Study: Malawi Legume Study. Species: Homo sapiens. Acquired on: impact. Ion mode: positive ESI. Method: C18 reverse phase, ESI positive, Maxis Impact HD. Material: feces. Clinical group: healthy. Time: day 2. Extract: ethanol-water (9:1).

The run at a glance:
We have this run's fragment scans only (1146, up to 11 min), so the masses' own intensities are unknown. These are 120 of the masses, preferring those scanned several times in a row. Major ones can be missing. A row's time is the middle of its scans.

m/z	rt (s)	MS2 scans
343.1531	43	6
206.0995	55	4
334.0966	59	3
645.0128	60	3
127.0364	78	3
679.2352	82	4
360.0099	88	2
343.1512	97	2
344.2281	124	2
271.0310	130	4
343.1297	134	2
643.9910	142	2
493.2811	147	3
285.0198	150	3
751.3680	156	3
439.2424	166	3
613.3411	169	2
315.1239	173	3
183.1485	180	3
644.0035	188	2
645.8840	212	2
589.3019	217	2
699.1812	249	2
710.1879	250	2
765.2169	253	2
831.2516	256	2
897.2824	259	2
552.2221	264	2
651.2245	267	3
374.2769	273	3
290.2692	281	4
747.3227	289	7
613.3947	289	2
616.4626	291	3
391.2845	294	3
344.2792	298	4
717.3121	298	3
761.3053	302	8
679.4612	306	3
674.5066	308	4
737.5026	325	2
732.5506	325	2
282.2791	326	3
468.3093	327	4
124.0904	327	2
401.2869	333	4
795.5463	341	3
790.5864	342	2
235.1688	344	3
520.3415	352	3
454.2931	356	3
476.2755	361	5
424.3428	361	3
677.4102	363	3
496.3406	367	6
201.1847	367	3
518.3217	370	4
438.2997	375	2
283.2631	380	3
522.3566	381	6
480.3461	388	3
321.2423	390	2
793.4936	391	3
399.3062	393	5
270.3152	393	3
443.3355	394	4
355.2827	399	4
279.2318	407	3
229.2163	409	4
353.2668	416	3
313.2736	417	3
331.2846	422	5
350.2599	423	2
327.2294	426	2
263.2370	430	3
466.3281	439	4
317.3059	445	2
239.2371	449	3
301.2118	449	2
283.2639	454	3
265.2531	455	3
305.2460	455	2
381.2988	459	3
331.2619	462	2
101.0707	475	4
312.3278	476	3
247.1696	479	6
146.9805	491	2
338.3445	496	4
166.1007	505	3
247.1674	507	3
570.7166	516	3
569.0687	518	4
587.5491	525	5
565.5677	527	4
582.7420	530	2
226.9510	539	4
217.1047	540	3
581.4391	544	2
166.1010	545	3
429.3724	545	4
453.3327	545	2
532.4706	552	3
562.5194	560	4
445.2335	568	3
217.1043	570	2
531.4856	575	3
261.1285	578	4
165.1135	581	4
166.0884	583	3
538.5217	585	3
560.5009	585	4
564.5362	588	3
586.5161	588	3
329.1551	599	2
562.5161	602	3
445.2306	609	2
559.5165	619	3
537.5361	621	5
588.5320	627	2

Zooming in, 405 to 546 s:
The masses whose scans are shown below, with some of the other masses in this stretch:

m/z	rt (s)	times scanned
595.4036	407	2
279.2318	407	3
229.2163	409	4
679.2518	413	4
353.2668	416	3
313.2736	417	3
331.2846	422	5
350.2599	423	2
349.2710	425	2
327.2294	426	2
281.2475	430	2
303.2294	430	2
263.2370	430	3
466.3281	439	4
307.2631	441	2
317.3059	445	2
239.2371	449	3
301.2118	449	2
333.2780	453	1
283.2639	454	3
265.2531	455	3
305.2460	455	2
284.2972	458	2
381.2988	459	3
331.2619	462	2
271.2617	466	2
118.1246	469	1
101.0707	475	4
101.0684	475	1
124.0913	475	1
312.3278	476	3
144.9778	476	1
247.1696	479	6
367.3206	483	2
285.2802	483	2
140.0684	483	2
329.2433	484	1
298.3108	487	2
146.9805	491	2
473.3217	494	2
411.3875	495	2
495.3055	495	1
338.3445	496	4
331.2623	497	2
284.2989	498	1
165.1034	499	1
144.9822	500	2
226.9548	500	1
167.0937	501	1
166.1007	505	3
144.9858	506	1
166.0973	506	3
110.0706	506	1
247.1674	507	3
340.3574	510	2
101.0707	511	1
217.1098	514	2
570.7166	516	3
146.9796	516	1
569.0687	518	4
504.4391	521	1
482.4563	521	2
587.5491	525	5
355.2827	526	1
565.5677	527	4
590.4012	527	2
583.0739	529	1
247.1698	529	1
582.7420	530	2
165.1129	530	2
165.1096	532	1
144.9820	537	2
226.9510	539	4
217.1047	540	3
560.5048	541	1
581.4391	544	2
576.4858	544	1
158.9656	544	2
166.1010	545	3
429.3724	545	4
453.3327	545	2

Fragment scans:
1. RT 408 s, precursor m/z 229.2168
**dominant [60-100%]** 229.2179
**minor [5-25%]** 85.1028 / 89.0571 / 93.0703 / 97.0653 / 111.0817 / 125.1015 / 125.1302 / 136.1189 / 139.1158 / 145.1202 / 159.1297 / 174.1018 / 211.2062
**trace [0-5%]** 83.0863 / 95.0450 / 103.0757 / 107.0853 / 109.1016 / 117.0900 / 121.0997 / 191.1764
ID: Composition C14H29O2+; not identified further.

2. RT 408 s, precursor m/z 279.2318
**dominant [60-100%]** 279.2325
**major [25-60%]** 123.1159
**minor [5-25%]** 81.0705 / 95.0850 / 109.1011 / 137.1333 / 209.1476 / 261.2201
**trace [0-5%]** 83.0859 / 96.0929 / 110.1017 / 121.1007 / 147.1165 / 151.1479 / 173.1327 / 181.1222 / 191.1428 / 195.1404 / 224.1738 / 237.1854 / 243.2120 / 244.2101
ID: Likely the lipid FA 18:3 (C18H30O2, [M+H]+).
Peak formulas, by exact mass: 279.2325 precursor; 261.2201 C18H29O+ loss of H2O; 243.2120 C18H27+ loss of 2 H2O; 237.1854 C15H25O2+ loss of C3H6; 191.1428 C13H19O+ loss of C5H12O; 181.1222 C11H17O2+ loss of C7H14; 151.1479 C11H19+; 147.1165 C11H15+; 137.1333 C10H17+; 123.1159 C9H15+; 121.1007 C9H13+; 109.1011 C8H13+; 95.0850 C7H11+; 83.0859 C6H11+; 81.0705 C6H9+

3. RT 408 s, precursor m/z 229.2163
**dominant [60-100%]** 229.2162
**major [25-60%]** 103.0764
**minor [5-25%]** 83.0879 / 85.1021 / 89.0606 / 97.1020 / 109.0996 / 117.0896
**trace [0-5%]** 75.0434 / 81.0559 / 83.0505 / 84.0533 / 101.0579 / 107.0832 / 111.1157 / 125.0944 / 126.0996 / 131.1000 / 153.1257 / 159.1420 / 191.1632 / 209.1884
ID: Composition C14H29O2+; not identified further. This scan alone may not settle the call.

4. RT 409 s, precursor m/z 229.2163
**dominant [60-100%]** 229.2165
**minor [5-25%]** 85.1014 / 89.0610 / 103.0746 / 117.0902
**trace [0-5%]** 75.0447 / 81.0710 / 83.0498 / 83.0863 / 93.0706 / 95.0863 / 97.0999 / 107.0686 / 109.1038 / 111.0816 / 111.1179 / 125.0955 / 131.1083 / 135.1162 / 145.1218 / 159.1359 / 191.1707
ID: Likely the lipid FA 14:0 (C14H28O2, [M+H]+).
Peak formulas, by exact mass: 229.2165 precursor; 145.1218 C8H17O2+ loss of C6H12; 125.0955 C8H13O+; 117.0902 C6H13O2+; 111.1179 C8H15+; 111.0816 C7H11O+; 103.0746 C5H11O2+; 95.0863 C7H11+; 93.0706 C7H9+; 85.1014 C6H13+; 83.0863 C6H11+; 83.0498 C5H7O+; 81.0710 C6H9+; 75.0447 C3H7O2+

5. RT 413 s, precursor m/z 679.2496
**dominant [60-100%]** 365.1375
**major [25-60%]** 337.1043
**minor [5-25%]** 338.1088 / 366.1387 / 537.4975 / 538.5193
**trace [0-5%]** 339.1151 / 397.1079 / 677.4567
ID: Ion formula probably C35H35N8O5S+. This scan alone may not settle the call.
Ranked candidates for C35H34N8O5S [M+H]+: [C-]#[N+]C(=Cc1cc2c(s1)-c1ccc(N(C)CCOC(=O)NCc3ccc(COc4nc(N)nc5nc[nH]c45)cc3)cc1C2(C)C)C(=O)OC, p=0.13; COC(=O)C(C#N)=Cc1cc2c(s1)-c1ccc(N(C)CCOC(=O)NCc3ccc(COc4nc(N)nc5nc[nH]c45)cc3)cc1C2(C)C, p=0.06; not listed, p=0.81

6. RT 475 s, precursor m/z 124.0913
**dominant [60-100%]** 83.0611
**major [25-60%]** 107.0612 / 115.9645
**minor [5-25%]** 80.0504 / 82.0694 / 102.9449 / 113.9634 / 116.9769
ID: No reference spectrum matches. No confident formula.

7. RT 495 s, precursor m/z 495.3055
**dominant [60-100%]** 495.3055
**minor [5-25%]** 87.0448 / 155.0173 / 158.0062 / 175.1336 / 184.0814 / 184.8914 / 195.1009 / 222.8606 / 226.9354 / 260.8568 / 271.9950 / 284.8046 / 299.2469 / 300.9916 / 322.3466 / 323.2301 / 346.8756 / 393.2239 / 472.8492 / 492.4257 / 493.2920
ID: Ion formula probably C29H44NaO5+. This ion alone may not settle the call.

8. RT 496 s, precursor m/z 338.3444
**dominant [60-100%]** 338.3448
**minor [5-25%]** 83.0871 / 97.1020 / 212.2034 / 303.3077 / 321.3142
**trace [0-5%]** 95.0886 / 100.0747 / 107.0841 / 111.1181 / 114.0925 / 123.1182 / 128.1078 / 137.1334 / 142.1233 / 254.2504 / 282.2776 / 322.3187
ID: Tentatively the lipid FA 22:1 amide (C22H43NO, [M+H]+).
Peak formulas, by exact mass: 338.3448 precursor; 321.3142 C22H41O+ loss of NH3; 282.2776 C18H36NO+ loss of C4H8; 142.1233 C8H16NO+; 137.1334 C10H17+; 128.1078 C7H14NO+; 123.1182 C9H15+; 114.0925 C6H12NO+; 111.1181 C8H15+; 100.0747 C5H10NO+; 97.1020 C7H13+

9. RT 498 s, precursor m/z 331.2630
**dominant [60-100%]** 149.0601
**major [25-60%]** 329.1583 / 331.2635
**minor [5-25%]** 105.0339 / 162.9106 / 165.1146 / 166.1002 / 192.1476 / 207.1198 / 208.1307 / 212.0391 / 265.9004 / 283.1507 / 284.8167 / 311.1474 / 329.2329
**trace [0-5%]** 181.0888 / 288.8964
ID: Ion formula probably C22H35O2+.
Peak formulas, by exact mass: 331.2635 precursor; 149.0601 C9H9O2+; 105.0339 C7H5O+

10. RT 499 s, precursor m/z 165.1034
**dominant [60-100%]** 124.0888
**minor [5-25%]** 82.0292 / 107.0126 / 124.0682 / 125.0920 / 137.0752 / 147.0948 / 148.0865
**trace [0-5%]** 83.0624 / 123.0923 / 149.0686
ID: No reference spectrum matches. Ranked ion formulas (unconfirmed): C9H13N2O+ 0.52. The first would be C9H12N2O as [M+H]+. If C9H13N2O+: peaks explained: 123.0923 C7H11N2+, 82.0292 C4H4NO+.

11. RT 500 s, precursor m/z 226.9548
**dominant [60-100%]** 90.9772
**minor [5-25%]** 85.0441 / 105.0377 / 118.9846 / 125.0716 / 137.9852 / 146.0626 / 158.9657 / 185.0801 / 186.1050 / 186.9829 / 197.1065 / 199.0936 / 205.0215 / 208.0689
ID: Likely inorganic or metal-containing ion. This scan alone may not settle the call.

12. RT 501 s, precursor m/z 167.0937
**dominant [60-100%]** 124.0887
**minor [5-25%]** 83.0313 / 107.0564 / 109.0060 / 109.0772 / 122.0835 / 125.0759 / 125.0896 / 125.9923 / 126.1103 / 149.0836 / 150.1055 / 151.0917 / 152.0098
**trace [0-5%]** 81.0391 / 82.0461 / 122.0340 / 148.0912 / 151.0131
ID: Ion formula probably C7H11N4O+. This scan alone may not settle the call.

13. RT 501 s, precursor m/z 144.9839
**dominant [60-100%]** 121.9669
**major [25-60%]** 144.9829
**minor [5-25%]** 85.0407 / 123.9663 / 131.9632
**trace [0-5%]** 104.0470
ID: Likely inorganic or metal-containing ion.

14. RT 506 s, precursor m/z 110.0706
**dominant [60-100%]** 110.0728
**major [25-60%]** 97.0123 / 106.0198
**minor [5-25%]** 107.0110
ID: Ion formula probably C5H8N3+. This scan alone may not settle the call.

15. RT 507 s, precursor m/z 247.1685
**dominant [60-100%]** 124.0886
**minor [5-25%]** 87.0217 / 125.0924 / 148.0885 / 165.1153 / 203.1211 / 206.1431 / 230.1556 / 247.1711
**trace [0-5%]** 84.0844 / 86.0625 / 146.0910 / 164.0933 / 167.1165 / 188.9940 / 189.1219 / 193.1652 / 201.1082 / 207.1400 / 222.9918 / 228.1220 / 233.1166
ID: Ion formula probably C12H19N6+. This scan alone may not settle the call. Much of the strong signal is not assigned to this ion.

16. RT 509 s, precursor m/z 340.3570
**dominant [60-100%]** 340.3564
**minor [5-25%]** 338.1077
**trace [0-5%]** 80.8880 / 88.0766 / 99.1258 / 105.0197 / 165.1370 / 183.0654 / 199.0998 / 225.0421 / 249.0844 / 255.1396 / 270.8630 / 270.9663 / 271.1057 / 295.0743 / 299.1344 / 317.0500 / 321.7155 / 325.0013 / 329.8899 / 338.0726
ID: Ion formula probably C22H46NO+. This scan alone may not settle the call.

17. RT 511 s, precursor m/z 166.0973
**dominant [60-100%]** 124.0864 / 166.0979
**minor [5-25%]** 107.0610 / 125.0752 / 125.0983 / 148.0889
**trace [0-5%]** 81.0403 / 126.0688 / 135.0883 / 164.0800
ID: Ion formula probably C8H12N3O+. This scan alone may not settle the call.
Peak formulas, by exact mass: 166.0979 precursor; 124.0864 C6H10N3+ loss of C2H2O; 107.0610 C6H7N2+ loss of C2H5NO

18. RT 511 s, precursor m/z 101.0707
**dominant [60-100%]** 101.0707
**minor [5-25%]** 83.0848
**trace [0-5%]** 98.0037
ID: Ion formula probably C4H9N2O+. This scan alone may not settle the call.

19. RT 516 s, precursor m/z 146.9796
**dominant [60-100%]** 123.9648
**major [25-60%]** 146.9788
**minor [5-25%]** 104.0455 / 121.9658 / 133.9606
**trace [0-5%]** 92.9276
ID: Likely inorganic or metal-containing ion.

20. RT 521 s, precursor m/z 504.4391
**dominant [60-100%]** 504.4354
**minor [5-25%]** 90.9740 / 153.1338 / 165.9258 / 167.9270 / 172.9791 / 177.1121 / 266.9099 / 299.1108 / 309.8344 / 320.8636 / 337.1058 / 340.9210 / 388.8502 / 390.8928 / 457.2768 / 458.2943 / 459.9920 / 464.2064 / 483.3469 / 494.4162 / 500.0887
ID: Composition C30H59NNaO3+; not identified further. This ion alone may not settle the call.

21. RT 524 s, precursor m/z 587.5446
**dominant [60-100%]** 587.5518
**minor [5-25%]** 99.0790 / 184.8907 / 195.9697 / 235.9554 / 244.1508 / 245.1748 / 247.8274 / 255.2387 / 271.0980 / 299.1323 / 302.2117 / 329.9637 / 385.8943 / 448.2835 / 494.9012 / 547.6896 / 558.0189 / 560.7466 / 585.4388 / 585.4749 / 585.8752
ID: Ion formula probably C36H72N2NaO2+. This ion alone may not settle the call.

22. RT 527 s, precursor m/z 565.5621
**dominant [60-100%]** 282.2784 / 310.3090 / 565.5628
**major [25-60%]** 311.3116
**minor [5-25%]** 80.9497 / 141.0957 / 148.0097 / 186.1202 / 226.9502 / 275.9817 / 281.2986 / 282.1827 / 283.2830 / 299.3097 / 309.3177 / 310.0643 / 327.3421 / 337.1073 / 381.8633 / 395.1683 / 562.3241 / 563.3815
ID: [M+H]+ of C36H72N2O2; probably N-[2-(hexadecanoylamino)ethyl]octadecanamide, CCCCCCCCCCCCCCCCCC(=O)NCCNC(=O)CCCCCCCCCCCCCCC or a near isomer. Class: Fatty Acyls. This scan alone may not settle the call.
Peak formulas, by exact mass: 565.5628 precursor; 310.3090 C20H40NO+; 309.3177 C21H41O+; 282.2784 C18H36NO+

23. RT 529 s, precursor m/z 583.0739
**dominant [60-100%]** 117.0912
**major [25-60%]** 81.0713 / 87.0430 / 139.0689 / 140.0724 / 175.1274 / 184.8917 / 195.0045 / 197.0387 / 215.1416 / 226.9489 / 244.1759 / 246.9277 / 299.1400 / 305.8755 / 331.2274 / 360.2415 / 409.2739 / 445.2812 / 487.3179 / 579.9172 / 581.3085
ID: Likely inorganic or metal-containing ion. This scan alone may not settle the call.

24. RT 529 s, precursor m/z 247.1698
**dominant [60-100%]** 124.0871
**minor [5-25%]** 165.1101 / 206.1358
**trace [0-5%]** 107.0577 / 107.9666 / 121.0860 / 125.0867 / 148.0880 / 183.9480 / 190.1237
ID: Ion formula probably C16H23O2+. This scan alone may not settle the call.

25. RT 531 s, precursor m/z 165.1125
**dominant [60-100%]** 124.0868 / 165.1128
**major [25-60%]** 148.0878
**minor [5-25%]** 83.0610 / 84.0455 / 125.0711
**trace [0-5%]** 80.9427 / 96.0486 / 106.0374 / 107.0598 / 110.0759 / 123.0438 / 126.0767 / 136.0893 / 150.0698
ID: Ion formula probably C8H13N4+. This scan alone may not settle the call.
Peak formulas, by exact mass: 165.1128 precursor; 148.0878 C8H10N3+ loss of NH3; 124.0868 C6H10N3+ loss of C2H3N; 83.0610 C4H7N2+ loss of C4H6N2

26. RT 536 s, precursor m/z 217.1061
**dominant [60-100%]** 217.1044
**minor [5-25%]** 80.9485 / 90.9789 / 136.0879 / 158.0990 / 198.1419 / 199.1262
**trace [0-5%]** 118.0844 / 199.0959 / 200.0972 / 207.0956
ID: Likely inorganic or metal-containing ion. This scan alone may not settle the call.

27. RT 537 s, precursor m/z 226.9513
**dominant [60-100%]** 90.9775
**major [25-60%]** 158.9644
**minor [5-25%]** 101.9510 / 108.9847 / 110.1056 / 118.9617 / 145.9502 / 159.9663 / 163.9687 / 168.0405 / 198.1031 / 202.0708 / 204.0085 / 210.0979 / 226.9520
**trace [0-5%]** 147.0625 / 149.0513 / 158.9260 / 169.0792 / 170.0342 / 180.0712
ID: Likely salt cluster ion.

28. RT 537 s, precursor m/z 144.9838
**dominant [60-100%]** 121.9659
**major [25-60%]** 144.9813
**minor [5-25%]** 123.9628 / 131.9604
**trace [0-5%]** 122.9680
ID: Ion formula probably C5H2N2NaS+. This scan alone may not settle the call. Much of the strong signal is not assigned to this ion.

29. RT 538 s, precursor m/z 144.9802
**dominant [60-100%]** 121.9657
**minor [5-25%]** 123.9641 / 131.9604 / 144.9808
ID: Likely inorganic or metal-containing ion.

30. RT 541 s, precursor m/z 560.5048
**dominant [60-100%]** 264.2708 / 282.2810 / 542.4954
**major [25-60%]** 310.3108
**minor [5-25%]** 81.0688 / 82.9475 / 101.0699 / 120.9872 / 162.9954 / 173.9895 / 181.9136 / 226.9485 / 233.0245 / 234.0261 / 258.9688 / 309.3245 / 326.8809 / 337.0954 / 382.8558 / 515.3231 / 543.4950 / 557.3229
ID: Likely the lipid Cer 36:4;O2 (C36H65NO3, [M+H]+).
Peak formulas, by exact mass: 542.4954 C36H64NO2+ loss of H2O; 310.3108 C20H40NO+; 282.2810 C18H36NO+; 264.2708 C18H34N+; 81.0688 C6H9+

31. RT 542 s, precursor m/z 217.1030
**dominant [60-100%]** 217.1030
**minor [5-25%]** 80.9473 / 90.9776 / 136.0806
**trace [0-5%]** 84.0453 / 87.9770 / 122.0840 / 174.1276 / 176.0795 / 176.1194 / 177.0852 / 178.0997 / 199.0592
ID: Likely inorganic or metal-containing ion. This scan alone may not settle the call.

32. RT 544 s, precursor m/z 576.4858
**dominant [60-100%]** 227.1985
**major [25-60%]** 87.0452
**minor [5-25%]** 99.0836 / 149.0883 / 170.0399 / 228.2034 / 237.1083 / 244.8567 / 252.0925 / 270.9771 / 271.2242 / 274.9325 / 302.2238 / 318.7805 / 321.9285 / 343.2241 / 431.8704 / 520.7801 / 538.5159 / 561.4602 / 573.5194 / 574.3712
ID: Composition C32H66NO7+; not identified further. This scan alone may not settle the call.

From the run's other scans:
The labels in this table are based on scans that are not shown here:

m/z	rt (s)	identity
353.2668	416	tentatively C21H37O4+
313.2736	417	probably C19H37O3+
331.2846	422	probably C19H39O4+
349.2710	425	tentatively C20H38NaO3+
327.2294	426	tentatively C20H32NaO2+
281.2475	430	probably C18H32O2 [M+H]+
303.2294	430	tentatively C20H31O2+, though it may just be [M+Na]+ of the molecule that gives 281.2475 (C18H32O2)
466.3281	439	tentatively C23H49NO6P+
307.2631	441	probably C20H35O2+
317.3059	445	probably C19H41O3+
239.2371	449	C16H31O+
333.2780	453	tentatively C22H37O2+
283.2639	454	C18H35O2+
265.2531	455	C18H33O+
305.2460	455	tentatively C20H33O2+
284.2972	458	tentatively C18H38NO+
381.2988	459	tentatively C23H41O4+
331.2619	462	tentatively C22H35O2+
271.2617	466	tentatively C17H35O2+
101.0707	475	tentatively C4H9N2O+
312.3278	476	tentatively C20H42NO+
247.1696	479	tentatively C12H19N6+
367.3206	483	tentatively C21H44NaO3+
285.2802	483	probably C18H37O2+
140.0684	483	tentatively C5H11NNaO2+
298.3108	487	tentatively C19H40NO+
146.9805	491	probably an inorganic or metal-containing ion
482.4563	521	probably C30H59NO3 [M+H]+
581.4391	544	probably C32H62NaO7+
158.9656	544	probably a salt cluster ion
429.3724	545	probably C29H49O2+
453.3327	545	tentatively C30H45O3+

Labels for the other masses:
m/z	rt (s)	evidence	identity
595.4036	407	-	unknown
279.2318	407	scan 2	likely FA 18:3, C18H30O2 [M+H]+
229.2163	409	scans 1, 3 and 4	likely FA 14:0, C14H28O2 [M+H]+
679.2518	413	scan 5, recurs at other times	tentatively C35H35N8O5S+ (perhaps background, or a peak's tail)
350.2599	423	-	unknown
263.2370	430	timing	probably [M+H-H2O]+ of the molecule that gives 281.2475 (C18H32O2)
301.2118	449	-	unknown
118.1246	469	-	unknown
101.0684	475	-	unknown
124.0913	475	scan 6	unknown
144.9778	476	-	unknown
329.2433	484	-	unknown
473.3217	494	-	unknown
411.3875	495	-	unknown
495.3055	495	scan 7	tentatively C29H44NaO5+
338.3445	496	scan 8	tentatively FA 22:1 amide, C22H43NO [M+H]+, usually a lab contaminant
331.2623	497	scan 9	tentatively C22H35O2+
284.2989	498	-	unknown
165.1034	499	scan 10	unknown
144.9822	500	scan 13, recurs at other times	probably an inorganic or metal-containing ion (perhaps background, or a peak's tail)
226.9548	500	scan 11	probably an inorganic or metal-containing ion
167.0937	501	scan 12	tentatively C7H11N4O+
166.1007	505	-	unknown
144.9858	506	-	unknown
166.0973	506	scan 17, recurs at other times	tentatively C8H12N3O+ (perhaps background, or a peak's tail)
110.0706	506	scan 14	tentatively C5H8N3+
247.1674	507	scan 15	tentatively C12H19N6+ (the spectrum may be mixed)
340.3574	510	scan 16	tentatively C22H46NO+
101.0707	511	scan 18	tentatively C4H9N2O+
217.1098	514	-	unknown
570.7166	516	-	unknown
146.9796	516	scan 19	probably an inorganic or metal-containing ion
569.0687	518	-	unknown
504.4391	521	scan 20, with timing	probably [M+Na]+ of the molecule that gives 482.4563 (C30H59NO3)
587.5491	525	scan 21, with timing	probably [M+Na]+ of the molecule that gives 565.5677 (likely N-[2-(hexadecanoylamino)ethyl]octadecanamide or an isomer), usually a lab contaminant
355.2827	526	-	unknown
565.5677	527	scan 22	likely N-[2-(hexadecanoylamino)ethyl]octadecanamide or an isomer, C36H72N2O2 [M+H]+, usually a lab contaminant
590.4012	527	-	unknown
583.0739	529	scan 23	probably an inorganic or metal-containing ion
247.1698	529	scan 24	tentatively C16H23O2+
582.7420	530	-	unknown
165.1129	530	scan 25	tentatively C8H13N4+
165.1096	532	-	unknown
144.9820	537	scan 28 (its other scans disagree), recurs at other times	tentatively C5H2N2NaS+ (the spectrum may be mixed) (perhaps background, or a peak's tail)
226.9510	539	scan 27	probably a salt cluster ion
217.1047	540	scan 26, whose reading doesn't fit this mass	unknown
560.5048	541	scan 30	likely Cer 36:4;O2, C36H65NO3 [M+H]+
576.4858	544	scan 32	probably C32H66NO7+
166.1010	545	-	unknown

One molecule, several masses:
- At 430 s, 2 masses probably come from one molecule, C18H32O2: 281.2475 [M+H]+ and 263.2370 [M+H-H2O]+.
- At 521 s, 2 masses probably come from one molecule, C30H59NO3: 482.4563 [M+H]+ and 504.4391 [M+Na]+.
- At 527 s, 2 masses probably come from one molecule, likely N-[2-(hexadecanoylamino)ethyl]octadecanamide or an isomer (C36H72N2O2), usually a lab contaminant: 565.5677 [M+H]+ and 587.5491 [M+Na]+.